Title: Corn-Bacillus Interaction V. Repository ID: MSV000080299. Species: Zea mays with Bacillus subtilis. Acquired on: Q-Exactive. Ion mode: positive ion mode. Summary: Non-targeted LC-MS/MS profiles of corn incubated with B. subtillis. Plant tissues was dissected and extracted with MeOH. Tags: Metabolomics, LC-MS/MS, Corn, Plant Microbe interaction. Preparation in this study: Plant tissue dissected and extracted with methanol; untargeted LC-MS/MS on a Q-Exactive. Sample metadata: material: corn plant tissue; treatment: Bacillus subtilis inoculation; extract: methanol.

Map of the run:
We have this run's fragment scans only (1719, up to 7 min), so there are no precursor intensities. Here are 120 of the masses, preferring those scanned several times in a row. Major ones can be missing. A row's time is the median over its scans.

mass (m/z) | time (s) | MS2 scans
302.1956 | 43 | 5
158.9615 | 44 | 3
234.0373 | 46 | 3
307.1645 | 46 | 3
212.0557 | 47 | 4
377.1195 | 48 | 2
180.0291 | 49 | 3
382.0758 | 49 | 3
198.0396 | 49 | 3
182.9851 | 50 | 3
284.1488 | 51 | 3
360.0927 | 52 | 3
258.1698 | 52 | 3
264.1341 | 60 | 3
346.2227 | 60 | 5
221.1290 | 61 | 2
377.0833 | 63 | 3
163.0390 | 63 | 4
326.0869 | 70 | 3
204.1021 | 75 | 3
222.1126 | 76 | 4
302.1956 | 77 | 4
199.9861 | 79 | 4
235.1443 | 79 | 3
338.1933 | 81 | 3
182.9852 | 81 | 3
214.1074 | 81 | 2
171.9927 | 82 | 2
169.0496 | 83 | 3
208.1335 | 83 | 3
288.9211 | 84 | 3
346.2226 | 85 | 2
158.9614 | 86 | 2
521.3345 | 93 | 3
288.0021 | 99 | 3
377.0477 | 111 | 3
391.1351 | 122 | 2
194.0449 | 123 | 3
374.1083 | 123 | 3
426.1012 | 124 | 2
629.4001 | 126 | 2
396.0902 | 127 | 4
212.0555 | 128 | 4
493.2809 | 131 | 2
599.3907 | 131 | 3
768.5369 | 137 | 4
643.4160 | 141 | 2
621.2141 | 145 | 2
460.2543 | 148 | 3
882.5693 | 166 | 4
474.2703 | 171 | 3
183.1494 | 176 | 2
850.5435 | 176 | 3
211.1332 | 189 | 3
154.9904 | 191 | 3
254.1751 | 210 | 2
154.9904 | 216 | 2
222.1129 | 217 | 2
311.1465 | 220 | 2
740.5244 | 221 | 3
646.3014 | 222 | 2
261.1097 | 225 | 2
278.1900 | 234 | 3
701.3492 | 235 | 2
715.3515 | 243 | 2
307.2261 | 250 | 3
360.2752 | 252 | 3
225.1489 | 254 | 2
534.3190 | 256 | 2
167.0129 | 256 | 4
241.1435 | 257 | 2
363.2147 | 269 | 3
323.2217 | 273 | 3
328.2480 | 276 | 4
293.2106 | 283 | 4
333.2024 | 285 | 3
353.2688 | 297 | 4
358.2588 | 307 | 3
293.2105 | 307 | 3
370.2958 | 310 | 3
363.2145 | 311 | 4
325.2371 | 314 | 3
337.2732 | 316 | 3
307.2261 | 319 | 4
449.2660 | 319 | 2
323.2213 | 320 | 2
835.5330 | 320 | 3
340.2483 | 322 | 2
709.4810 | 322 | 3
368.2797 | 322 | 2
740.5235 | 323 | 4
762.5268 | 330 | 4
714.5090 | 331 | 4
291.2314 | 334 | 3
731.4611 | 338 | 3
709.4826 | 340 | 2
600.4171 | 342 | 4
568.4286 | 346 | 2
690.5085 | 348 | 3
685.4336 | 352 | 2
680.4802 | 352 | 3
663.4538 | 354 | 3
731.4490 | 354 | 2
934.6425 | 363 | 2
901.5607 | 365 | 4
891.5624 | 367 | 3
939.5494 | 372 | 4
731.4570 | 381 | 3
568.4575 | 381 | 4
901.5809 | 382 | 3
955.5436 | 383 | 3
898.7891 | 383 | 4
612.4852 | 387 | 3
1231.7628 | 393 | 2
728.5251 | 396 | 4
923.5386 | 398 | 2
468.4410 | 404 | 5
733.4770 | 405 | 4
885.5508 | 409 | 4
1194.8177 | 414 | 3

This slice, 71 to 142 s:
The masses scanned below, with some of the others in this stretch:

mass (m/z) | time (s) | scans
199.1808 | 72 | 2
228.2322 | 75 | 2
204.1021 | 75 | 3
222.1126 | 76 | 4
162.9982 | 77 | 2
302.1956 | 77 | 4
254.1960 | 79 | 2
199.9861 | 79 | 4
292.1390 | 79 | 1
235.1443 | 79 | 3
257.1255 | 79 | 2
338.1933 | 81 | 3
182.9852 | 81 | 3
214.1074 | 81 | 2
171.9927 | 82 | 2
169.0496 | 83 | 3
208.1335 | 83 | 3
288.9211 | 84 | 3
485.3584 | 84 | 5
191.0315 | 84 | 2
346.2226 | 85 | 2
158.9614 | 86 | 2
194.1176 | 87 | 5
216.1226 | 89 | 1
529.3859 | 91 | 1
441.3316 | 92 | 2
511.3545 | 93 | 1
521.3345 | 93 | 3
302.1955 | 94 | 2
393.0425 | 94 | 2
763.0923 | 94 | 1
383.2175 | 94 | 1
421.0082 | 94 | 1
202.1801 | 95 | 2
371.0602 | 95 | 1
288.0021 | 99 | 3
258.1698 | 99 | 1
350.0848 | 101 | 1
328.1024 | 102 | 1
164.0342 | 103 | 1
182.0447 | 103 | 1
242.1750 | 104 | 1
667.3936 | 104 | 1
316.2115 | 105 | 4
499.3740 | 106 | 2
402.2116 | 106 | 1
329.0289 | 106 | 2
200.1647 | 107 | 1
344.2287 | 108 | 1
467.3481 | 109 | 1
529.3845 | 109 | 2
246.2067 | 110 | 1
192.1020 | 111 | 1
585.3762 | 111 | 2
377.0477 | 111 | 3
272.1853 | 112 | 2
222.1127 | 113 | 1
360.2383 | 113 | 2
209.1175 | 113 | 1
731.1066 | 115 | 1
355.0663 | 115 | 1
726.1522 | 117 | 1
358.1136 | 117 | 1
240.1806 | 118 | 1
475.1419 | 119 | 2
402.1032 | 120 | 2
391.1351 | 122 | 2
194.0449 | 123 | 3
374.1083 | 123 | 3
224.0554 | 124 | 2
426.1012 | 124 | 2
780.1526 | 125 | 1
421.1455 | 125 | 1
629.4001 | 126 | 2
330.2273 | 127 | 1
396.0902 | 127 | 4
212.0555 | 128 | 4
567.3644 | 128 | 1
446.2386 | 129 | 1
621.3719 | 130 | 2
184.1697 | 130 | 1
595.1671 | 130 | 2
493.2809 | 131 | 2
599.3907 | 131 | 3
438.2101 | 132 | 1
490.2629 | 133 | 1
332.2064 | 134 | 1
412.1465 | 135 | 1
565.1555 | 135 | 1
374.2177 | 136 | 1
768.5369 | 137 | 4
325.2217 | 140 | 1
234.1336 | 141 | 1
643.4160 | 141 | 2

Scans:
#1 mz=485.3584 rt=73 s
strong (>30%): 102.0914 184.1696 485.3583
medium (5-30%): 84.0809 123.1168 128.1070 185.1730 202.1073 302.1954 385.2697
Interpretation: C26H49N2O6+; most likely C26H48N2O6 as [M+H]+. No structure assigned.
Chance of each structure for C26H48N2O6 [M+H]+: CC1(C)CC(OC(=O)CCC(=O)OC2CC(C)(C)N(CCO)C(C)(C)C2)CC(C)(C)N1CCO: 49% | CCON1C(C)(C)CC(OC(=O)CCC(=O)OC2CC(C)(C)N(OCC)C(C)(C)C2)CC1(C)C: 5% | something else: 46%
Peaks: 84.0809 C5H10N+ | 102.0914 C5H12NO+ | 128.1070 C7H14NO+ | 184.1696 C11H22NO+ | 202.1073 C9H16NO4+ | 302.1954 C15H28NO5+ | 385.2697 C20H37N2O5+ | 485.3583 precursor

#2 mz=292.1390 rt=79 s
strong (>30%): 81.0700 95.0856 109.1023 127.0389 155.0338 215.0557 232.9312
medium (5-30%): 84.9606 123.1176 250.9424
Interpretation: C12H22NO7+; most likely C12H18O7 as [M+NH4]+. No structure assigned.
Peaks: 81.0700 C6H9+ | 95.0856 C7H11+ | 127.0389 C6H7O3+ | 155.0338 C7H7O4+ | 215.0557 C9H11O6+

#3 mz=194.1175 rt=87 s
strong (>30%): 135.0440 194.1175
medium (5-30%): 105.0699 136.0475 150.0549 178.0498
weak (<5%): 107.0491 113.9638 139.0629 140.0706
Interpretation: Ion formula C11H16NO2+; adduct and structure open.
Peaks: 105.0699 C8H9+ (loss of C3H7NO2) | 107.0491 C7H7O+ (loss of C4H9NO) | 135.0440 C8H7O2+ (loss of C3H9N) | 140.0706 C7H10NO2+ (loss of C4H6) | 150.0549 C8H8NO2+ (loss of C3H8) | 194.1175 precursor

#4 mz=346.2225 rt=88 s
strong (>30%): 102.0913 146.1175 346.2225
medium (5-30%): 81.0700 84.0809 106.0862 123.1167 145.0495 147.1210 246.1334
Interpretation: C17H32NO6+; most likely C17H31NO6 as [M+H]+. No structure assigned.
Chance of each structure for C17H31NO6 [M+H]+: CC1(C)CC(O)CC(C)(C)N1CCOCCOC(=O)CCC(=O)O (in silico): 15% | something else: 85%
Peaks: 81.0700 C6H9+ | 84.0809 C5H10N+ | 102.0913 C5H12NO+ | 106.0862 C4H12NO2+ | 145.0495 C6H9O4+ | 146.1175 C7H16NO2+ | 246.1334 C11H20NO5+ | 346.2225 precursor

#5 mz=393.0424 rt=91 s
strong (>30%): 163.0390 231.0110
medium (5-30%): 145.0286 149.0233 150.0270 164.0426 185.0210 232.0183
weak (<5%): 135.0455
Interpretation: Tentatively 2-O-Caffeoylhydroxycitric acid, O=C(O)CC(O)(C(=O)O)C(OC(=O)C=Cc1ccc(O)c(O)c1)C(=O)O (C15H14O11, [M+Na]+).
Chance of each structure for C15H14O11 [M+Na]+: 2-O-Caffeoylhydroxycitric acid, O=C(O)CC(O)(C(=O)O)C(OC(=O)C=Cc1ccc(O)c(O)c1)C(=O)O: 59% | something else: 41%
Peaks: 145.0286 C9H5O2+ | 149.0233 C8H5O3+ | 163.0390 C9H7O3+ | 185.0210 C9H6NaO3+ | 231.0110 C6H8NaO8+

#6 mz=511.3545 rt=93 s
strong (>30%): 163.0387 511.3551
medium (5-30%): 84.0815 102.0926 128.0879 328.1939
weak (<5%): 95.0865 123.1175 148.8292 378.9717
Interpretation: By mass alone: 84.0815 C5H10N+. Possible markers: 84.0815 (lysine or pipecolate immonium). Formula: undetermined. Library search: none.

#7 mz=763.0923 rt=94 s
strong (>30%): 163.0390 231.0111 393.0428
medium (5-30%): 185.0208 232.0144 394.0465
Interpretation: Ion formula C30H28NaO22+; adduct and structure open.
Peaks: 163.0390 C9H7O3+ | 185.0208 C9H6NaO3+ | 231.0111 C6H8NaO8+ | 393.0428 C15H14NaO11+

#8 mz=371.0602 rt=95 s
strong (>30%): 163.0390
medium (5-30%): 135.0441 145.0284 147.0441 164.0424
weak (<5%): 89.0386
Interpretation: Elutes with scan 5, and together they fit one molecule, C15H14O11, as [M+Na]+ there and [M+H]+ here. So this ion is probably C15H15O11+.
Chance of each structure for C15H14O11 [M+H]+: 2-O-Caffeoylhydroxycitric acid, O=C(O)CC(O)(C(=O)O)C(OC(=O)C=Cc1ccc(O)c(O)c1)C(=O)O: 17% | something else: 83%
Peaks: 89.0386 C7H5+ | 135.0441 C8H7O2+ | 145.0284 C9H5O2+ | 147.0441 C9H7O2+ | 163.0390 C9H7O3+

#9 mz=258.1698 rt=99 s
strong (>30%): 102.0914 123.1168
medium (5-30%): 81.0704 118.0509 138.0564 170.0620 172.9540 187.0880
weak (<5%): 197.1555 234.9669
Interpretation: Ranked ion formulas (unconfirmed): C13H24NO4+ 0.53. Under C13H24NO4+: assigned ions: 102.0914 C5H12NO+, 81.0704 C6H9+. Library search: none.

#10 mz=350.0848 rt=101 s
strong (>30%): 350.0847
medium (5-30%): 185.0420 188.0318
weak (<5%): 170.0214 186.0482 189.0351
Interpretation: C14H17NNaO8+; most likely C14H17NO8 as [M+Na]+. No structure assigned.
Chance of each structure for C14H17NO8 [M+Na]+: HBOA + O-Hex, O=C1Nc2ccccc2OC1OC1OC(CO)C(O)C(O)C1O: 34% | O=C1Oc2ccccc2NC1OC1OC(CO)C(O)C(O)C1O: 5% | something else: 61%
Peaks: 170.0214 C8H5NNaO2+ | 185.0420 C6H10NaO5+ | 188.0318 C8H7NNaO3+ | 350.0847 precursor

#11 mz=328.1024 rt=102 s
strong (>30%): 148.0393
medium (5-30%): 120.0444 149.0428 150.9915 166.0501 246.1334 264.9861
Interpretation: Comes out with scan 10, and together they fit one molecule, C14H17NO8, as [M+Na]+ there and [M+H]+ here. That would make the ion C14H18NO8+.
Chance of each structure for C14H17NO8 [M+H]+: HBOA + O-Hex, O=C1Nc2ccccc2OC1OC1OC(CO)C(O)C(O)C1O: 36% | O=C1Oc2ccccc2NC1OC1OC(CO)C(O)C(O)C1O: 11% | something else: 53%
Peaks: 120.0444 C7H6NO+ | 148.0393 C8H6NO2+ | 166.0501 C8H8NO3+

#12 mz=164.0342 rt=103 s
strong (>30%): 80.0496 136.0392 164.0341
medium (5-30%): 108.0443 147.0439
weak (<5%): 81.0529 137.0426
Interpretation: Ion formula C8H6NO3+; adduct and structure open.
Peaks: 80.0496 C5H6N+ (loss of C3O3) | 108.0443 C6H6NO+ (loss of C2O2) | 136.0392 C7H6NO2+ (loss of CO) | 164.0341 precursor

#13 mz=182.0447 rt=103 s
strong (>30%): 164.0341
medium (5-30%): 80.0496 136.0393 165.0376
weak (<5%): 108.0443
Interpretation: Ion formula C8H8NO4+; adduct and structure open.
Peaks: 80.0496 C5H6N+ | 108.0443 C6H6NO+ (loss of C2H2O3) | 136.0393 C7H6NO2+ (loss of CH2O2) | 164.0341 C8H6NO3+ (loss of H2O)

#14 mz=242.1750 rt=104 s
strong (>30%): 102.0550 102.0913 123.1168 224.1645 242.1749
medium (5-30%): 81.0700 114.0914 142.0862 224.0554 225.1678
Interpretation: C13H24NO3+; most likely C13H23NO3 as [M+H]+. No structure assigned.
Peaks: 81.0700 C6H9+ | 102.0550 C4H8NO2+ | 102.0913 C5H12NO+ | 114.0914 C6H12NO+ | 142.0862 C7H12NO2+ | 224.1645 C13H22NO2+ (loss of H2O) | 242.1749 precursor

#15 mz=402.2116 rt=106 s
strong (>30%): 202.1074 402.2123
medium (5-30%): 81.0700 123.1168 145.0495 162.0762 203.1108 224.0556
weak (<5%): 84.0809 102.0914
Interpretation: C19H32NO8+; most likely C19H31NO8 as [M+H]+. No structure assigned.
Chance of each structure for C19H31NO8 [M+H]+: CC1(C)CC(OC(=O)CCC(=O)O)CC(C)(C)N1CCOC(=O)CCC(=O)O (in silico): 22% | something else: 78%
Peaks: 81.0700 C6H9+ | 84.0809 C5H10N+ | 102.0914 C5H12NO+ | 145.0495 C6H9O4+ | 162.0762 C6H12NO4+ | 202.1074 C9H16NO4+ | 402.2123 precursor

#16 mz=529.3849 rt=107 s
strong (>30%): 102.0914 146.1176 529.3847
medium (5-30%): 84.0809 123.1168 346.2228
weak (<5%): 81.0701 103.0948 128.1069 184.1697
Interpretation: C28H53N2O7+; most likely C28H52N2O7 as [M+H]+. No structure assigned.
Peaks: 81.0701 C6H9+ | 84.0809 C5H10N+ | 102.0914 C5H12NO+ | 128.1069 C7H14NO+ | 146.1176 C7H16NO2+ | 184.1697 C11H22NO+ | 346.2228 C17H32NO6+ | 529.3847 precursor

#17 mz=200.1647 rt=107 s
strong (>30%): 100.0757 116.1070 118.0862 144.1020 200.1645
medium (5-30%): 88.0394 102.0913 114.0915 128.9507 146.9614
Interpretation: C11H22NO2+; most likely C11H21NO2 as [M+H]+. No structure assigned.
Peaks: 88.0394 C3H6NO2+ | 100.0757 C5H10NO+ | 102.0913 C5H12NO+ (loss of C6H10O) | 114.0915 C6H12NO+ (loss of C5H10O) | 116.1070 C6H14NO+ (loss of C5H8O) | 118.0862 C5H12NO2+ (loss of C6H10) | 144.1020 C7H14NO2+ (loss of C4H8) | 200.1645 precursor

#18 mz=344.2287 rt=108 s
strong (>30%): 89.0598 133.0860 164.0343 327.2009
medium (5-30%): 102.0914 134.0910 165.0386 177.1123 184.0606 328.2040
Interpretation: heptaethylene glycol, OCCOCCOCCOCCOCCOCCOCCO; C14H30O8, [M+NH4]+. No standard was run.
Chance of each structure for C14H30O8 [M+NH4]+: heptaethylene glycol, OCCOCCOCCOCCOCCOCCOCCO: 92% | something else: 8%
Peaks: 89.0598 C4H9O2+ from *CCOCCO | 133.0860 C6H13O3+ from *CCOCCOCCO | 177.1123 C8H17O4+ from *CCOCCOCCOCCO | 327.2009 C14H31O8+ (loss of NH3)

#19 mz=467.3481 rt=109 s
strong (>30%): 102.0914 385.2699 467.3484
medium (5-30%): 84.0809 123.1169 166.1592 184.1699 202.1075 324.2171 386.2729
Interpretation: Ion formula C26H47N2O5+; adduct and structure open. Another ion of the same compound would help confirm this.
Peaks: 84.0809 C5H10N+ | 102.0914 C5H12NO+ | 166.1592 C11H20N+ | 184.1699 C11H22NO+ | 202.1075 C9H16NO4+ | 324.2171 C18H30NO4+ | 385.2699 C20H37N2O5+ (loss of C6H10) | 467.3484 precursor

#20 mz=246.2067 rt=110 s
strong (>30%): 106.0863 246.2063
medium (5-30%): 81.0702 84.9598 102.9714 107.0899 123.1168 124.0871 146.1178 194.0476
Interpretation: By mass alone: 146.1178 C7H16NO2+, 106.0863 C4H12NO2+. Ranked ion formulas (unconfirmed): C13H28NO3+ 0.37. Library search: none.

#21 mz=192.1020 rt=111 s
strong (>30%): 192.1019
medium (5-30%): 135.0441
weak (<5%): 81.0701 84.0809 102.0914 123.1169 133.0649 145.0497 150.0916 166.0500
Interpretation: Ion formula C11H14NO2+; adduct and structure open.
Peaks: 81.0701 C6H9+ | 84.0809 C5H10N+ | 133.0649 C9H9O+ (loss of C2H5NO) | 135.0441 C8H7O2+ (loss of C3H7N) | 150.0916 C9H12NO+ (loss of C2H2O) | 192.1019 precursor

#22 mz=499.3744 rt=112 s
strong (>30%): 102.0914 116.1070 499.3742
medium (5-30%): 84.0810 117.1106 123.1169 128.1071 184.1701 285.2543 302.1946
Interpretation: C27H51N2O6+; most likely C27H50N2O6 as [M+H]+. No structure assigned.
Peaks: 84.0810 C5H10N+ | 102.0914 C5H12NO+ | 116.1070 C6H14NO+ | 128.1071 C7H14NO+ | 184.1701 C11H22NO+ | 285.2543 C16H33N2O2+ | 499.3742 precursor

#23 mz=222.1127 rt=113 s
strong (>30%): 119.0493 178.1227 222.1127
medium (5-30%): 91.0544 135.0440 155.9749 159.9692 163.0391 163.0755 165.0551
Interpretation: Ion formula C12H16NO3+; adduct and structure open.
Peaks: 91.0544 C7H7+ | 119.0493 C8H7O+ | 135.0440 C8H7O2+ (loss of C4H9NO) | 163.0391 C9H7O3+ (loss of C3H9N) | 163.0755 C10H11O2+ (loss of C2H5NO) | 165.0551 C9H9O3+ (loss of C3H7N) | 178.1227 C11H16NO+ (loss of CO2) | 222.1127 precursor

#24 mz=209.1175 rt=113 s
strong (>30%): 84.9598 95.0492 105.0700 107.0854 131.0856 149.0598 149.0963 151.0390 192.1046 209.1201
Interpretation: Ion formula C12H17O3+; adduct and structure open.
Peaks: 95.0492 C6H7O+ | 105.0700 C8H9+ | 107.0854 C8H11+ | 131.0856 C10H11+ (loss of C2H6O3) | 149.0598 C9H9O2+ (loss of C3H8O) | 149.0963 C10H13O+ (loss of C2H4O2) | 151.0390 C8H7O3+ (loss of C4H10)

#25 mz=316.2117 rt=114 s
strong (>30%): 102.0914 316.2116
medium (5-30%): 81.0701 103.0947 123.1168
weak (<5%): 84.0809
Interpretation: C16H30NO5+; most likely C16H29NO5 as [M+H]+. No structure assigned.
Chance of each structure for C16H29NO5 [M+H]+: COC(=O)CCC(=O)OCCN1C(C)(C)CC(O)CC1(C)C: 11% | CC1(C)CC(OC(=O)CCCC(=O)O)CC(C)(C)N1CCO (in silico): 3% | COC(=O)CCC(=O)OC1CC(C)(C)N(CCO)C(C)(C)C1 (in silico): 3% | something else: 83%
Peaks: 81.0701 C6H9+ | 84.0809 C5H10N+ | 102.0914 C5H12NO+ | 316.2116 precursor

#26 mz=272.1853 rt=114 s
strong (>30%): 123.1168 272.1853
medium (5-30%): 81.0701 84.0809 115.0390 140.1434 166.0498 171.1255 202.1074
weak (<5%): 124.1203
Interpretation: C14H26NO4+; most likely C14H25NO4 as [M+H]+. No structure assigned.
Chance of each structure for C14H25NO4 [M+H]+: COC(=O)CCC(=O)OC1CC(C)(C)NC(C)(C)C1: 38% | CC1(C)CC(OC(=O)CCCC(=O)O)CC(C)(C)N1: 37% | something else: 25%
Peaks: 81.0701 C6H9+ | 84.0809 C5H10N+ | 115.0390 C5H7O3+ | 140.1434 C9H18N+ | 202.1074 C9H16NO4+ (loss of C5H10) | 272.1853 precursor

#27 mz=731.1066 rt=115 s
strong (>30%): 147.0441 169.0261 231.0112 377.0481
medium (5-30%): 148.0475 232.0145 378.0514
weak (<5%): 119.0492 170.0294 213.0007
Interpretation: Ion formula C30H28NaO20+; adduct and structure open.
Chance of each structure for C15H14O10 [2M+Na]+: O=C(O)CC(O)(C(=O)O)C(OC(=O)C=Cc1ccc(O)cc1)C(=O)O: 23% | something else: 77%
Peaks: 119.0492 C8H7O+ | 147.0441 C9H7O2+ | 169.0261 C9H6NaO2+ | 213.0007 C6H6NaO7+ | 231.0112 C6H8NaO8+ | 377.0481 C15H14NaO10+

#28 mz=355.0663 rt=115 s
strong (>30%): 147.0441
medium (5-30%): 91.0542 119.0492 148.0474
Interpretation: C15H15O10+; most likely C15H14O10 as [M+H]+. No structure assigned.
Chance of each structure for C15H14O10 [M+H]+: O=C(O)CC(O)(C(=O)O)C(OC(=O)C=Cc1ccc(O)cc1)C(=O)O: 48% | something else: 52%
Peaks: 91.0542 C7H7+ | 119.0492 C8H7O+ | 147.0441 C9H7O2+

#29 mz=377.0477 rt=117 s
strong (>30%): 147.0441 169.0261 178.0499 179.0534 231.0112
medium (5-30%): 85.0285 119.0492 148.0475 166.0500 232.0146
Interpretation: Comes out with scan 28, and the two masses fit one molecule, C15H14O10, as [M+H]+ there and [M+Na]+ here. The ion is then C15H14NaO10+.
Chance of each structure for C15H14O10 [M+Na]+: O=C(O)CC(O)(C(=O)O)C(OC(=O)C=Cc1ccc(O)cc1)C(=O)O: 44% | something else: 56%
Peaks: 85.0285 C4H5O2+ | 119.0492 C8H7O+ | 147.0441 C9H7O2+ | 169.0261 C9H6NaO2+ | 231.0112 C6H8NaO8+

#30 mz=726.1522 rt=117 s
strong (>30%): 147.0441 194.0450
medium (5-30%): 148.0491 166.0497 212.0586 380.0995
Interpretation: Elutes with scan 28, and the two masses fit one molecule, C15H14O10, as [M+H]+ there and [2M+NH4]+ here. The ion is then C30H32NO20+.
Peaks: 147.0441 C9H7O2+ | 166.0497 C8H8NO3+ | 194.0450 C9H8NO4+ | 380.0995 C17H18NO9+

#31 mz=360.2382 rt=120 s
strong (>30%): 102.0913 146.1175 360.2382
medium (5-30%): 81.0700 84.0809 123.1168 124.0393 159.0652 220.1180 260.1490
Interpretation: C18H34NO6+; most likely C18H33NO6 as [M+H]+. No structure assigned.
Chance of each structure for C18H33NO6 [M+H]+: COC(=O)CCC(=O)OC1CC(C)(C)N(OCC(C)(C)O)C(C)(C)C1: 4% | CC(C)(O)CON1C(C)(C)CC(OC(=O)CCCC(=O)O)CC1(C)C: 3% | CC1(C)CC(O)CC(C)(C)N1CCOCCOC(=O)CCCC(=O)O (in silico): 3% | something else: 90%
Peaks: 81.0700 C6H9+ | 84.0809 C5H10N+ | 102.0913 C5H12NO+ | 124.0393 C6H6NO2+ | 146.1175 C7H16NO2+ | 159.0652 C7H11O4+ | 220.1180 C9H18NO5+ | 260.1490 C12H22NO5+ | 360.2382 precursor

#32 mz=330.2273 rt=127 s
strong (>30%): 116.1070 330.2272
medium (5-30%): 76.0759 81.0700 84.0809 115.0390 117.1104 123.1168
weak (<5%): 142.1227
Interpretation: C17H32NO5+; most likely C17H31NO5 as [M+H]+. No structure assigned.
Chance of each structure for C17H31NO5 [M+H]+: COCCN1C(C)(C)CC(OC(=O)CCCC(=O)O)CC1(C)C (in silico): 9% | COCCN1C(C)(C)CC(OC(=O)CCC(=O)OC)CC1(C)C (in silico): 6% | something else: 85%
Peaks: 76.0759 C3H10NO+ | 81.0700 C6H9+ | 84.0809 C5H10N+ | 115.0390 C5H7O3+ | 116.1070 C6H14NO+ | 142.1227 C8H16NO+ | 330.2272 precursor

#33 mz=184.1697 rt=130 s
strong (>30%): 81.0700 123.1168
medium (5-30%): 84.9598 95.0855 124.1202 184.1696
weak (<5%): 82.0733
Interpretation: Ion formula C11H22NO+; adduct and structure open.
Peaks: 81.0700 C6H9+ | 95.0855 C7H11+ (loss of C4H11NO) | 184.1696 precursor

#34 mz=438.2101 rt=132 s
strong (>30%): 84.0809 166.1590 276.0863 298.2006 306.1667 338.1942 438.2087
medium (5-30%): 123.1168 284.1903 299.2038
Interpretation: C20H33NNaO8+; most likely C20H33NO8 as [M+Na]+. No structure assigned.
Peaks: 84.0809 C5H10N+ | 166.1590 C11H20N+ | 298.2006 C16H28NO4+ | 306.1667 C15H25NNaO4+ | 338.1942 C16H29NNaO5+ | 438.2087 precursor

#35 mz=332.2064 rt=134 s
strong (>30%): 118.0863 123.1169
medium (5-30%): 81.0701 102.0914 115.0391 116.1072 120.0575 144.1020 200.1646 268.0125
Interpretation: Best ion formula, uncertain: C16H30NO6+.
Peaks: 81.0701 C6H9+ | 102.0914 C5H12NO+ | 115.0391 C5H7O3+ | 116.1072 C6H14NO+ | 118.0863 C5H12NO2+ | 120.0575 C8H8O+• | 144.1020 C7H14NO2+ | 200.1646 C11H22NO2+

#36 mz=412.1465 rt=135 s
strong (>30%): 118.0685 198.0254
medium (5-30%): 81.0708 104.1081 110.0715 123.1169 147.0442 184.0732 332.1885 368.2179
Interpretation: Mass differences fit SO3 to 332.1885. Formula: undetermined. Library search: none.

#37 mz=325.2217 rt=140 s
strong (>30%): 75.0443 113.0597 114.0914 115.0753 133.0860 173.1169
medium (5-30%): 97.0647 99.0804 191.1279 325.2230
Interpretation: C15H33O7+; most likely C15H32O7 as [M+H]+. No structure assigned.
Chance of each structure for C15H32O7 [M+H]+: CC(O)COCC(COCC(C)OCC(C)O)OCC(C)O: 12% | CC(O)COC(C)COCC(O)COC(C)COC(C)CO: 5% | something else: 83%
Peaks: 75.0443 C3H7O2+ | 97.0647 C6H9O+ | 99.0804 C6H11O+ | 113.0597 C6H9O2+ | 115.0753 C6H11O2+ | 133.0860 C6H13O3+ | 173.1169 C9H17O3+ | 191.1279 C9H19O4+ | 325.2230 precursor

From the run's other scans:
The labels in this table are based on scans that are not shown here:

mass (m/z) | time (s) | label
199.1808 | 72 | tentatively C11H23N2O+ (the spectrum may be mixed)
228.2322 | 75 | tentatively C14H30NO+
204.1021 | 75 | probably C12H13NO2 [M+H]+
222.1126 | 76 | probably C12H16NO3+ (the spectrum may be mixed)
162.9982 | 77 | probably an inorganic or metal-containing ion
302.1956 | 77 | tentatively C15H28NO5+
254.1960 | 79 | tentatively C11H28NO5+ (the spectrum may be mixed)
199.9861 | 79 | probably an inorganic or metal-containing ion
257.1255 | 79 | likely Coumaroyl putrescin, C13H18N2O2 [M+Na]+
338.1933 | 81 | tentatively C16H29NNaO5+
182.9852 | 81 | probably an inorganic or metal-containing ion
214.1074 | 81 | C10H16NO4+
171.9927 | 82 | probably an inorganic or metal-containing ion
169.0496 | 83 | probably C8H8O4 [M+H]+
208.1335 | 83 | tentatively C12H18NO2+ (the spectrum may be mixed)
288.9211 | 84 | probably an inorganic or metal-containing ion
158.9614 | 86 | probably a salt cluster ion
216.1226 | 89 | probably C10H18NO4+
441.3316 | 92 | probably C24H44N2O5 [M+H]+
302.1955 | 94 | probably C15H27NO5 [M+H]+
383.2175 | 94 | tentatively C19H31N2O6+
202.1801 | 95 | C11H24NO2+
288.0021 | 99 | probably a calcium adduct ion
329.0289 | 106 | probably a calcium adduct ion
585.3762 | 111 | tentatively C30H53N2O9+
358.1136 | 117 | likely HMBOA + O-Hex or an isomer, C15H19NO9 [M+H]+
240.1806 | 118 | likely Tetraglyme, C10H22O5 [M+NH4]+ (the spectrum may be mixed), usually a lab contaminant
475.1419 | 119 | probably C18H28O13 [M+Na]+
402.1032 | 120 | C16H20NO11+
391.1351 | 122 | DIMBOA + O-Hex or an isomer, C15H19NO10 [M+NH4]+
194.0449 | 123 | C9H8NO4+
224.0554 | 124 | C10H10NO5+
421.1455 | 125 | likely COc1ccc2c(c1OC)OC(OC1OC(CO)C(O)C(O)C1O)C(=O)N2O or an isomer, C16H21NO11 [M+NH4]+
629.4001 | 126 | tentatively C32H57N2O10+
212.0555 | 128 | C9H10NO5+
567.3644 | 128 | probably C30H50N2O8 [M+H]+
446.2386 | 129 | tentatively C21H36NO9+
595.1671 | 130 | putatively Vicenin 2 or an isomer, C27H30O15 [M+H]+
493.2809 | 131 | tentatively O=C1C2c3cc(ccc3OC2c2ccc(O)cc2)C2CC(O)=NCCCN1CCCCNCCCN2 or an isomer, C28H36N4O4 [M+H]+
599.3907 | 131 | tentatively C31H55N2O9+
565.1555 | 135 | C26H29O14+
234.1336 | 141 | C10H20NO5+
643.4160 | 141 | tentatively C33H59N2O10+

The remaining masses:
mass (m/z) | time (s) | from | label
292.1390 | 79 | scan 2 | probably C12H18O7 [M+NH4]+
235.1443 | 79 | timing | probably [M+H]+ of the molecule that gives 257.1255 (likely Coumaroyl putrescin)
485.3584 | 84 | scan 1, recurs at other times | probably C26H48N2O6 [M+H]+ (perhaps background, or a peak's tail)
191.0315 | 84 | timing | probably [M+Na]+ of the molecule that gives 169.0496 (C8H8O4)
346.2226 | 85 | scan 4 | probably C17H31NO6 [M+H]+
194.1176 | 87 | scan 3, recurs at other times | C11H16NO2+ (perhaps background, or a peak's tail)
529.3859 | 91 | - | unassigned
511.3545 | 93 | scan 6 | unassigned
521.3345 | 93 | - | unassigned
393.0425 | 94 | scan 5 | tentatively 2-O-Caffeoylhydroxycitric acid, C15H14O11 [M+Na]+
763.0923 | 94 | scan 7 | C30H28NaO22+
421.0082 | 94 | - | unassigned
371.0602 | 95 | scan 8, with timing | probably [M+H]+ of the molecule that gives 393.0425 (tentatively 2-O-Caffeoylhydroxycitric acid)
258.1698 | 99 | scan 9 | unassigned
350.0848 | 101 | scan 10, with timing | probably [M+Na]+ of the molecule that gives 328.1024 (C14H17NO8)
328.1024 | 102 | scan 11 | probably C14H17NO8 [M+H]+
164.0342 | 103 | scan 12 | C8H6NO3+
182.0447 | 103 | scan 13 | C8H8NO4+
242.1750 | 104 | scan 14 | probably C13H23NO3 [M+H]+
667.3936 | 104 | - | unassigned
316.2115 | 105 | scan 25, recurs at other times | probably C16H29NO5 [M+H]+ (perhaps background, or a peak's tail)
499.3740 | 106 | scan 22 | probably C27H50N2O6 [M+H]+
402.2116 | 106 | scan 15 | probably C19H31NO8 [M+H]+
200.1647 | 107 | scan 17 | probably C11H21NO2 [M+H]+
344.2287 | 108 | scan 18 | heptaethylene glycol, C14H30O8 [M+NH4]+, usually a lab contaminant
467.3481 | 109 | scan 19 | probably C26H47N2O5+
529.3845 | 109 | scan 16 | probably C28H52N2O7 [M+H]+
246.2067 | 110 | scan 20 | unassigned
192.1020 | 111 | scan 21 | C11H14NO2+
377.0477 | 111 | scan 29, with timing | probably [M+Na]+ of the molecule that gives 355.0663 (C15H14O10)
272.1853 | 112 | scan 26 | probably C14H25NO4 [M+H]+
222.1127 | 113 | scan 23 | C12H16NO3+
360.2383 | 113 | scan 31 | probably C18H33NO6 [M+H]+
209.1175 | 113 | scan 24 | C12H17O3+
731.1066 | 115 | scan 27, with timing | probably [2M+Na]+ of the molecule that gives 355.0663 (C15H14O10)
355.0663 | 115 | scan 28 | probably C15H14O10 [M+H]+
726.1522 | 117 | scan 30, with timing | probably [2M+NH4]+ of the molecule that gives 355.0663 (C15H14O10)
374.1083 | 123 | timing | probably [M+H]+ of the molecule that gives 391.1351 (DIMBOA + O-Hex or an isomer)
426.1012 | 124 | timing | probably [M+Na]+ of the molecule that gives 421.1455 (C16H21NO11)
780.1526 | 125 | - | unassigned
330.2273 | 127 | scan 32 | probably C17H31NO5 [M+H]+
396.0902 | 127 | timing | probably [M+Na]+ of the molecule that gives 391.1351 (DIMBOA + O-Hex or an isomer)
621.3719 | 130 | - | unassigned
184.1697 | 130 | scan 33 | C11H22NO+
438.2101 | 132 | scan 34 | probably C20H33NO8 [M+Na]+
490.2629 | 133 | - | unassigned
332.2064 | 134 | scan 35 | tentatively C16H30NO6+
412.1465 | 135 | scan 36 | unassigned
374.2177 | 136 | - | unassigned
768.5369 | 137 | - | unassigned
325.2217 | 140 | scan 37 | probably C15H32O7 [M+H]+

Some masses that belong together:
- At 79 s, 2 masses probably come from one molecule, likely Coumaroyl putrescin (C13H18N2O2): 257.1255 [M+Na]+ and 235.1443 [M+H]+.
- At 83 s, 2 masses probably come from one molecule, C8H8O4: 169.0496 [M+H]+ and 191.0315 [M+Na]+.
- At 94 s, 2 masses probably come from one molecule, tentatively 2-O-Caffeoylhydroxycitric acid (C15H14O11): 393.0425 [M+Na]+ and 371.0602 [M+H]+.
- At 102 s, 2 masses probably come from one molecule, C14H17NO8: 328.1024 [M+H]+ and 350.0848 [M+Na]+.
- At 115 s, 4 masses probably come from one molecule, C15H14O10: 355.0663 [M+H]+, 377.0477 [M+Na]+, 731.1066 [2M+Na]+ and 726.1522 [2M+NH4]+.
- At 122 s, 3 masses probably come from one molecule, DIMBOA + O-Hex or an isomer (C15H19NO10): 391.1351 [M+NH4]+, 374.1083 [M+H]+ and 396.0902 [M+Na]+.
- At 125 s, 2 masses probably come from one molecule, likely COc1ccc2c(c1OC)OC(OC1OC(CO)C(O)C(O)C1O)C(=O)N2O or an isomer (C16H21NO11): 421.1455 [M+NH4]+ and 426.1012 [M+Na]+.